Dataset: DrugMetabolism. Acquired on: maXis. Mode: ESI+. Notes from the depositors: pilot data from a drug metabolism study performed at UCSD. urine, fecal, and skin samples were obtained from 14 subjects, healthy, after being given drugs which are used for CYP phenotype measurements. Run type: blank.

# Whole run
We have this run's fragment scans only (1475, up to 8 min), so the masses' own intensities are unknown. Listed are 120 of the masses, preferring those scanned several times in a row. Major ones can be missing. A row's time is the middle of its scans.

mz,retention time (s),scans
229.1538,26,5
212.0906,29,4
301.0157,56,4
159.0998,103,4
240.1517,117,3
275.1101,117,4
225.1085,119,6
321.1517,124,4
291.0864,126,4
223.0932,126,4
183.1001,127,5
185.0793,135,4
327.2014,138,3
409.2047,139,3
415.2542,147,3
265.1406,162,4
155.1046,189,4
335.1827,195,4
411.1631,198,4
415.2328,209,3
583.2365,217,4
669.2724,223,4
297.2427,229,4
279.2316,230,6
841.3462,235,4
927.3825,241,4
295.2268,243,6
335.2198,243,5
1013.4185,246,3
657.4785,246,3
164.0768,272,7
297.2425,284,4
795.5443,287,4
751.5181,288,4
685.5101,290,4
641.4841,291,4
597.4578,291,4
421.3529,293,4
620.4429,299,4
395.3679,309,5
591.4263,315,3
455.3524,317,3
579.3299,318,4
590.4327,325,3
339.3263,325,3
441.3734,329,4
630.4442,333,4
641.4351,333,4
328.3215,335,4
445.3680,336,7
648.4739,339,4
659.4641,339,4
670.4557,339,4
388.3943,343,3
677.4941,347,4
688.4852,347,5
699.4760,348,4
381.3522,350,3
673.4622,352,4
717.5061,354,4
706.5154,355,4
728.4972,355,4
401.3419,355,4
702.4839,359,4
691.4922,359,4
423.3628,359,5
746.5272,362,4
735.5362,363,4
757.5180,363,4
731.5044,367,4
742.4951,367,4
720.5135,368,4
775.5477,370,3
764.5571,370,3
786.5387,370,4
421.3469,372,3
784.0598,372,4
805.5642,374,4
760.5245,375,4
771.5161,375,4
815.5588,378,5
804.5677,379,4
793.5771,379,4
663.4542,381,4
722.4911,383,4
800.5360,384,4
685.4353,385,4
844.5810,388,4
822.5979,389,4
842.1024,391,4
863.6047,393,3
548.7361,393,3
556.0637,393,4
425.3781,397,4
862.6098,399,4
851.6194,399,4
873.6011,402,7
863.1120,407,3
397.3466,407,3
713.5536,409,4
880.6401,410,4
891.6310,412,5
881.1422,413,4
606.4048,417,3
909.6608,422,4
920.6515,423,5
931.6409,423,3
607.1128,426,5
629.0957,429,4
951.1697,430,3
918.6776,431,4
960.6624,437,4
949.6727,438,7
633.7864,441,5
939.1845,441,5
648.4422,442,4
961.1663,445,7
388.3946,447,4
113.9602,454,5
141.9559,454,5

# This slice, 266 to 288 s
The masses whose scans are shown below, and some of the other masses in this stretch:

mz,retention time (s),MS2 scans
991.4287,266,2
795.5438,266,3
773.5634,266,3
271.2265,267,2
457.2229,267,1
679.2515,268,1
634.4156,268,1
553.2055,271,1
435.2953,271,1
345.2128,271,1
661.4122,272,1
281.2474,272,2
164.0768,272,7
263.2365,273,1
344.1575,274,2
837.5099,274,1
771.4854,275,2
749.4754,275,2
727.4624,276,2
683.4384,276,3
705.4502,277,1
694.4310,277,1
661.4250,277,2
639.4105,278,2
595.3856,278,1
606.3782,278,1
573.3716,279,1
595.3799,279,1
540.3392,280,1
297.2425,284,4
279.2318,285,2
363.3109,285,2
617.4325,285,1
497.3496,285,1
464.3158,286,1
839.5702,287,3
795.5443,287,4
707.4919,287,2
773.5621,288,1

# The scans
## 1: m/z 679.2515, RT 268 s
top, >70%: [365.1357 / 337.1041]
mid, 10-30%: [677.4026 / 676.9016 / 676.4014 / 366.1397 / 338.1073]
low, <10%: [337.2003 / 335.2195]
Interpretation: Best ion formula, uncertain: C38H40NaO10+. This ion alone may not settle the call. (p = 0.56)

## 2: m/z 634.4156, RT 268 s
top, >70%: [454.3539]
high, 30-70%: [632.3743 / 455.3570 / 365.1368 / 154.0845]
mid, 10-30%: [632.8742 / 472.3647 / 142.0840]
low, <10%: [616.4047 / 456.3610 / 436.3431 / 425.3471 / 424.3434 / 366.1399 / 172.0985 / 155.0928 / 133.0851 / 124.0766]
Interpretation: Precursor loses C6H10O5 to 472.3647, C6H12O6 to 454.3539. Formula: undetermined. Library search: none.

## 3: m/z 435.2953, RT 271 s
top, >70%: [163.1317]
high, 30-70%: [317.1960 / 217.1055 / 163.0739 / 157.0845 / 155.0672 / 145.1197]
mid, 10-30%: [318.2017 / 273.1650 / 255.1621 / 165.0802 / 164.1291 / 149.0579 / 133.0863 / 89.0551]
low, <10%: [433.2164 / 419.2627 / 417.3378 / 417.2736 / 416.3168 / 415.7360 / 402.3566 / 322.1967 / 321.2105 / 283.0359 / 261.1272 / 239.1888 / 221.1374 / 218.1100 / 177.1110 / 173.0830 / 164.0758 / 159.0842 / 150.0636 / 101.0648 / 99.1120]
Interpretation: [M+H]+ of C22H42O8; best candidate, uncertain: Bis[2-(2-butoxyethoxy)ethyl] hexandioate, CCCCOCCOCCOC(=O)CCCCC(=O)OCCOCCOCCCC. (p = 0.63).
Structure candidates for C22H42O8 [M+H]+, most likely first: Bis[2-(2-butoxyethoxy)ethyl] hexandioate, CCCCOCCOCCOC(=O)CCCCC(=O)OCCOCCOCCCC (63%) | bis[2-[2-(2-methylpropoxy)ethoxy]ethyl] hexanedioate, CC(C)COCCOCCOC(=O)CCCCC(=O)OCCOCCOCC(C)C (8%) | bis[2-(2-butoxyethoxy)ethyl] 2-propylpropanedioate, CCCCOCCOCCOC(=O)C(CCC)C(=O)OCCOCCOCCCC (4%) | bis[2-(2-butoxyethoxy)ethyl] 3-methylpentanedioate, CCCCOCCOCCOC(=O)CC(C)CC(=O)OCCOCCOCCCC (3%) | none of these (22%)
Fragment ions: 419.2627 = C21H39O8+ | 317.1960 = C16H29O6+ | 221.1374 = C10H21O5+ | 217.1055 = C10H17O5+ | 177.1110 = C8H17O4+ | 163.1317 = C8H19O3+ | 163.0739 = C10H11O2+ | 157.0845 = C8H13O3+ | 149.0579 = C9H9O2+ | 133.0863 = C6H13O3+

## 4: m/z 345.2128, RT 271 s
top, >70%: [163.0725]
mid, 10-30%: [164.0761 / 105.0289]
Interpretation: Formula candidates: C15H29N4O5+ 0.14. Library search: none.

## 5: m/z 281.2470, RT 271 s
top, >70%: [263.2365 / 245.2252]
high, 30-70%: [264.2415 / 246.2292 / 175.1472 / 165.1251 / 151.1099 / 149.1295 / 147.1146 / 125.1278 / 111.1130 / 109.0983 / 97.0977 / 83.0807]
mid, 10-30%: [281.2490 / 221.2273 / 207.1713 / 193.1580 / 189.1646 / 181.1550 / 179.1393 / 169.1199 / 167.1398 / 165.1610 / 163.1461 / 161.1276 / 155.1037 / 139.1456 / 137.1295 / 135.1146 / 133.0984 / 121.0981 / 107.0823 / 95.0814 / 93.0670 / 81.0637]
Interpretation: Ion formula C18H33O2+; adduct and structure open. This scan alone may not settle the call. Some main peaks are unassigned, so the spectrum may be mixed.

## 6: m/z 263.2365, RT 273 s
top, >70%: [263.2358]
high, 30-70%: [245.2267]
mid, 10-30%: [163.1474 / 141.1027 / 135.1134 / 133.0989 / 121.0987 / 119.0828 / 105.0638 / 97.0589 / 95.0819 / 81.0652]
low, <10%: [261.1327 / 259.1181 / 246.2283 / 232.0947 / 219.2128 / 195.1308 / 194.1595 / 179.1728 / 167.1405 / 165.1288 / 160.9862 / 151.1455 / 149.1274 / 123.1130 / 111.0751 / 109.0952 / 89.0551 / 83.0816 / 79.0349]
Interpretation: Ion formula C18H31O+; adduct and structure open.

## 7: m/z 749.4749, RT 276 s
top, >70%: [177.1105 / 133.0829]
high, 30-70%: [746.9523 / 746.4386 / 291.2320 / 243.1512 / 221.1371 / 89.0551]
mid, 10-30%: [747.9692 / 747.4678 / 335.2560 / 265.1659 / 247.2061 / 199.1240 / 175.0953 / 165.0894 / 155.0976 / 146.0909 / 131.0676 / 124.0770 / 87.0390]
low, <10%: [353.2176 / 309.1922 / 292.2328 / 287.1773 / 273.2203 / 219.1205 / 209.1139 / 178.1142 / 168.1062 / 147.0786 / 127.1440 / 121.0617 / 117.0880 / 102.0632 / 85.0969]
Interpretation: Best ion formula, uncertain: C42H70O9P+. (p = 0.51).
Structure candidates for C42H71O10P [M+H-H2O]+, most likely first: CCCCCCCCCc1ccc(OCCOCCOCCOP(=O)(O)OCCOCCOCCOc2ccc(CCCCCCCCC)cc2)cc1 (14%) | none of these (86%)
Fragment ions: 335.2560 = C21H35O3+ | 291.2320 = C19H31O2+ | 273.2203 = C19H29O+ | 265.1659 = C12H25O6+ | 247.2061 = C17H27O+ | 219.1205 = C10H19O5+ | 175.0953 = C8H15O4+ | 165.0894 = C10H13O2+ | 147.0786 = C10H11O+

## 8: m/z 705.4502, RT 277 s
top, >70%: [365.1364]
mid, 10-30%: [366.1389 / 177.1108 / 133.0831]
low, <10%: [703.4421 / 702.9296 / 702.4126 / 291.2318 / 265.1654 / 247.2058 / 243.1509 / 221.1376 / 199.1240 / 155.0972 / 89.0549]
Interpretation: Best ion formula, uncertain: C36H65O13+. (p = 0.54).
Structure candidates for C36H64O13 [M+H]+, most likely first: CC(C)(C)CC(C)(C)c1ccc(OCCOCCOCCOCCOCCOCCOCCOCCOCCOCCOCC(=O)O)cc1 (10%) | CCCCCCCCCc1ccc(OCCOCCOCCOCCOCCOCCOCCOCCOCCOCCOC(=O)O)cc1 (in silico) (8%) | none of these (82%)
Fragment ions: 365.1364 = C22H21O5+ | 291.2318 = C19H31O2+ | 265.1654 = C12H25O6+ | 247.2058 = C17H27O+ | 221.1376 = C10H21O5+ | 177.1108 = C8H17O4+

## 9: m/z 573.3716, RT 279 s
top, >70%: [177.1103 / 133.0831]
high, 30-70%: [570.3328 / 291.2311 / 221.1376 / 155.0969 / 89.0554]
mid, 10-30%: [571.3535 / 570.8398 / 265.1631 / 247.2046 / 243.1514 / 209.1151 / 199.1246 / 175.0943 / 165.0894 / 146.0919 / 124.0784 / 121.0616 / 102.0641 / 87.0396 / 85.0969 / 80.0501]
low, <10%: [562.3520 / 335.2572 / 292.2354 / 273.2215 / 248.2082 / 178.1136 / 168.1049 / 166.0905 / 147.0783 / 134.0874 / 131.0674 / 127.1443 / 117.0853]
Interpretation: Low-mass fragments fit 102.0641 C3H8N3O+, 80.0501 C5H6N+. Formula: undetermined. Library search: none.

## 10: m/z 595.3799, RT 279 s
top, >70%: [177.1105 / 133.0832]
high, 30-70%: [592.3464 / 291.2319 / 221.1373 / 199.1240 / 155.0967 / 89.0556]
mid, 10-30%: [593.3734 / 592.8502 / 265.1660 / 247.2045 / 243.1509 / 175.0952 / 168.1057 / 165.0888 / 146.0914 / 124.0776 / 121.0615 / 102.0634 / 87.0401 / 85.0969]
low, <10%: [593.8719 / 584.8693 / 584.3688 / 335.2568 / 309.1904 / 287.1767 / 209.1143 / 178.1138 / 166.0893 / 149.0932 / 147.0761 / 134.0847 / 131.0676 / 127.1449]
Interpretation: Best ion formula, uncertain: C31H56NaO9+. This scan alone may not settle the call.

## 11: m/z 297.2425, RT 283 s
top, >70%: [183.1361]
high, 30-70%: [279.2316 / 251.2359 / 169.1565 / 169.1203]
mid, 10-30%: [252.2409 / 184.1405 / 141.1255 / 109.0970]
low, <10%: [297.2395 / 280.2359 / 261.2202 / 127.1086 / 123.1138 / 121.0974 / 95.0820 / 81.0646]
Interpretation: C18H33O3+; most likely C18H32O3 as [M+H]+. No structure assigned. (p = 0.89).
Fragment ions: 297.2395 = C18H33O3+ precursor | 279.2316 = C18H31O2+ | 261.2202 = C18H29O+ | 251.2359 = C17H31O+ | 183.1361 = C11H19O2+ | 169.1565 = C11H21O+ | 169.1203 = C10H17O2+ | 141.1255 = C9H17O+

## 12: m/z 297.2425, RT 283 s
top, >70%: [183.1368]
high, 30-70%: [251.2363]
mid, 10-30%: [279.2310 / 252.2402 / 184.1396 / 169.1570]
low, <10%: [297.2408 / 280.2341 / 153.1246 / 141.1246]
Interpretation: C18H33O3+; most likely C18H32O3 as [M+H]+. No structure assigned. (p = 0.90).
Fragment ions: 297.2408 = C18H33O3+ precursor | 279.2310 = C18H31O2+ | 251.2363 = C17H31O+ | 183.1368 = C11H19O2+ | 169.1570 = C11H21O+

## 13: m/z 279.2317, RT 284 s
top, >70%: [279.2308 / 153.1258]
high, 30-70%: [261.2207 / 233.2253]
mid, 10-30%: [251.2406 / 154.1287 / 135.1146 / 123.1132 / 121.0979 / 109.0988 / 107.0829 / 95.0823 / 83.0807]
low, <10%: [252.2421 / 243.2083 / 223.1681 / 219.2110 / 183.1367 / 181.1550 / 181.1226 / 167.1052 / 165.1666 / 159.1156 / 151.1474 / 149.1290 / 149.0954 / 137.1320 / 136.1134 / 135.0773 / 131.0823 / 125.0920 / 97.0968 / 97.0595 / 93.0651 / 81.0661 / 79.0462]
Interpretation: Comes out with scan 11, and the two masses fit one molecule, C18H32O3, as [M+H]+ there and [M+H-H2O]+ here. So this ion is probably C18H31O2+.
Fragment ions: 279.2308 = C18H31O2+ precursor | 261.2207 = C18H29O+ | 243.2083 = C18H27+ | 233.2253 = C17H29+ | 223.1681 = C14H23O2+ | 219.2110 = C16H27+ | 183.1367 = C11H19O2+ | 181.1226 = C11H17O2+ | 167.1052 = C10H15O2+ | 153.1258 = C10H17O+ | 151.1474 = C11H19+ | 149.0954 = C10H13O+ | 137.1320 = C10H17+ | 135.1146 = C10H15+

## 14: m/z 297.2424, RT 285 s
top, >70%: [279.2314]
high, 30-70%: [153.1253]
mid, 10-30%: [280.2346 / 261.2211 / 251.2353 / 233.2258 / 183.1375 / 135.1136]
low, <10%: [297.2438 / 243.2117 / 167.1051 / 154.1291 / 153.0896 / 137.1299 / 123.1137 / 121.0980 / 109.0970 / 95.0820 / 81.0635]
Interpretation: C18H33O3+; most likely C18H32O3 as [M+H]+. No structure assigned. (p = 0.84).
Fragment ions: 297.2438 = C18H33O3+ precursor | 279.2314 = C18H31O2+ | 261.2211 = C18H29O+ | 251.2353 = C17H31O+ | 243.2117 = C18H27+ | 233.2258 = C17H29+ | 183.1375 = C11H19O2+ | 167.1051 = C10H15O2+ | 153.1253 = C10H17O+ | 153.0896 = C9H13O2+

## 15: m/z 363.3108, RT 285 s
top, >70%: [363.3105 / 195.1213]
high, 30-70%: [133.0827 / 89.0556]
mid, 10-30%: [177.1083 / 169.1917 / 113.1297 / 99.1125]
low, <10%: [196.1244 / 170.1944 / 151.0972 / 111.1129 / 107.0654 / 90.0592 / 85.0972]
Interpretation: Best ion formula, uncertain: C20H43O5+. This scan alone may not settle the call.

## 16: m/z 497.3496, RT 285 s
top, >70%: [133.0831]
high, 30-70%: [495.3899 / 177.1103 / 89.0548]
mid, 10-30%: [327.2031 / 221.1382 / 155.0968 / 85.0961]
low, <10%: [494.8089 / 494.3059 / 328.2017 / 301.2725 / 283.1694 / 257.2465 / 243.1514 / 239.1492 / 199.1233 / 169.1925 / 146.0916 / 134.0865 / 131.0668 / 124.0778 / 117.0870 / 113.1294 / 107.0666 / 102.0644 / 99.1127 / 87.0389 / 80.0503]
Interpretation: Low-mass fragments fit 169.1925 C12H25+, 102.0644 C3H8N3O+. Formula: undetermined. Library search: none.

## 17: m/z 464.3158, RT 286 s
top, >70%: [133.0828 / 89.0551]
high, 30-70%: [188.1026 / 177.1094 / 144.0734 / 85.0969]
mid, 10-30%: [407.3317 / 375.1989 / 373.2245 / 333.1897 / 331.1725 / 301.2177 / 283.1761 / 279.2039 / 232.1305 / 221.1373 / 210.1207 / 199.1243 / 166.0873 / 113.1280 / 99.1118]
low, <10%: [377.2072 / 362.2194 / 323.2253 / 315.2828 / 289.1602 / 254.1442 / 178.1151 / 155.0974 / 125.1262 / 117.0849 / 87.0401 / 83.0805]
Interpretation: Best ion formula, uncertain: C23H47NO6P+. This spectrum alone may not be enough to confirm it.

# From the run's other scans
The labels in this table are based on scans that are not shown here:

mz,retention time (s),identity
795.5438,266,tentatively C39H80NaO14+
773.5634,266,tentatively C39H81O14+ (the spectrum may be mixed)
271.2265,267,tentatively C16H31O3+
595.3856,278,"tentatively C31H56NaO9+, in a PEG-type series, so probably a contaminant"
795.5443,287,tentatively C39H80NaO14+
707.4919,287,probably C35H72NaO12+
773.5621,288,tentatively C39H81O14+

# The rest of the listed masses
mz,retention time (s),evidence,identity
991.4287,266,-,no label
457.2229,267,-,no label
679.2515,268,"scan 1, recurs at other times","tentatively C38H40NaO10+ (perhaps background, or a peak's tail)"
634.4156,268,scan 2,no label
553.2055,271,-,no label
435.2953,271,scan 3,"tentatively Bis[2-(2-butoxyethoxy)ethyl] hexandioate, C22H42O8 [M+H]+, usually a lab contaminant"
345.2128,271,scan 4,no label
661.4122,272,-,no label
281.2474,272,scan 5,probably C18H33O2+ (the spectrum may be mixed)
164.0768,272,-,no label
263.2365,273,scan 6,probably C18H31O+
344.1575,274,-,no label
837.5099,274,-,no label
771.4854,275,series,"probably an ethoxylated polymer, in a series with steps of C2H4O"
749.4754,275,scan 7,"tentatively C42H70O9P+, in a PEG-type series, so probably a contaminant"
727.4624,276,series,"probably an ethoxylated polymer, in a series with steps of C2H4O"
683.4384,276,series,"probably an ethoxylated polymer, in a series with steps of C2H4O"
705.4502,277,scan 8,"tentatively C36H65O13+, in a PEG-type series, so probably a contaminant"
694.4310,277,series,"probably an ethoxylated polymer, in a series with steps of C2H4O"
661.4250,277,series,"probably an ethoxylated polymer, in a series with steps of C2H4O"
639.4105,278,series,"probably an ethoxylated polymer, in a series with steps of C2H4O"
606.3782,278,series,"probably an ethoxylated polymer, in a series with steps of C2H4O"
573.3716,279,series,"probably an ethoxylated polymer, in a series with steps of C2H4O"
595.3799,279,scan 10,"tentatively C31H56NaO9+, in a PEG-type series, so probably a contaminant"
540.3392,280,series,"probably an ethoxylated polymer, in a series with steps of C2H4O"
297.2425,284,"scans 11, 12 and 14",probably C18H32O3 [M+H]+
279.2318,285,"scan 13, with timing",probably [M+H-H2O]+ of the molecule that gives 297.2425 (C18H32O3)
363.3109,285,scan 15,tentatively C20H43O5+
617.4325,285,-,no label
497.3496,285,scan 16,no label
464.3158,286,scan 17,tentatively C23H47NO6P+
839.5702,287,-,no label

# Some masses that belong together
- At 284 s, 2 masses probably come from one molecule, C18H32O3: 297.2425 [M+H]+ and 279.2318 [M+H-H2O]+.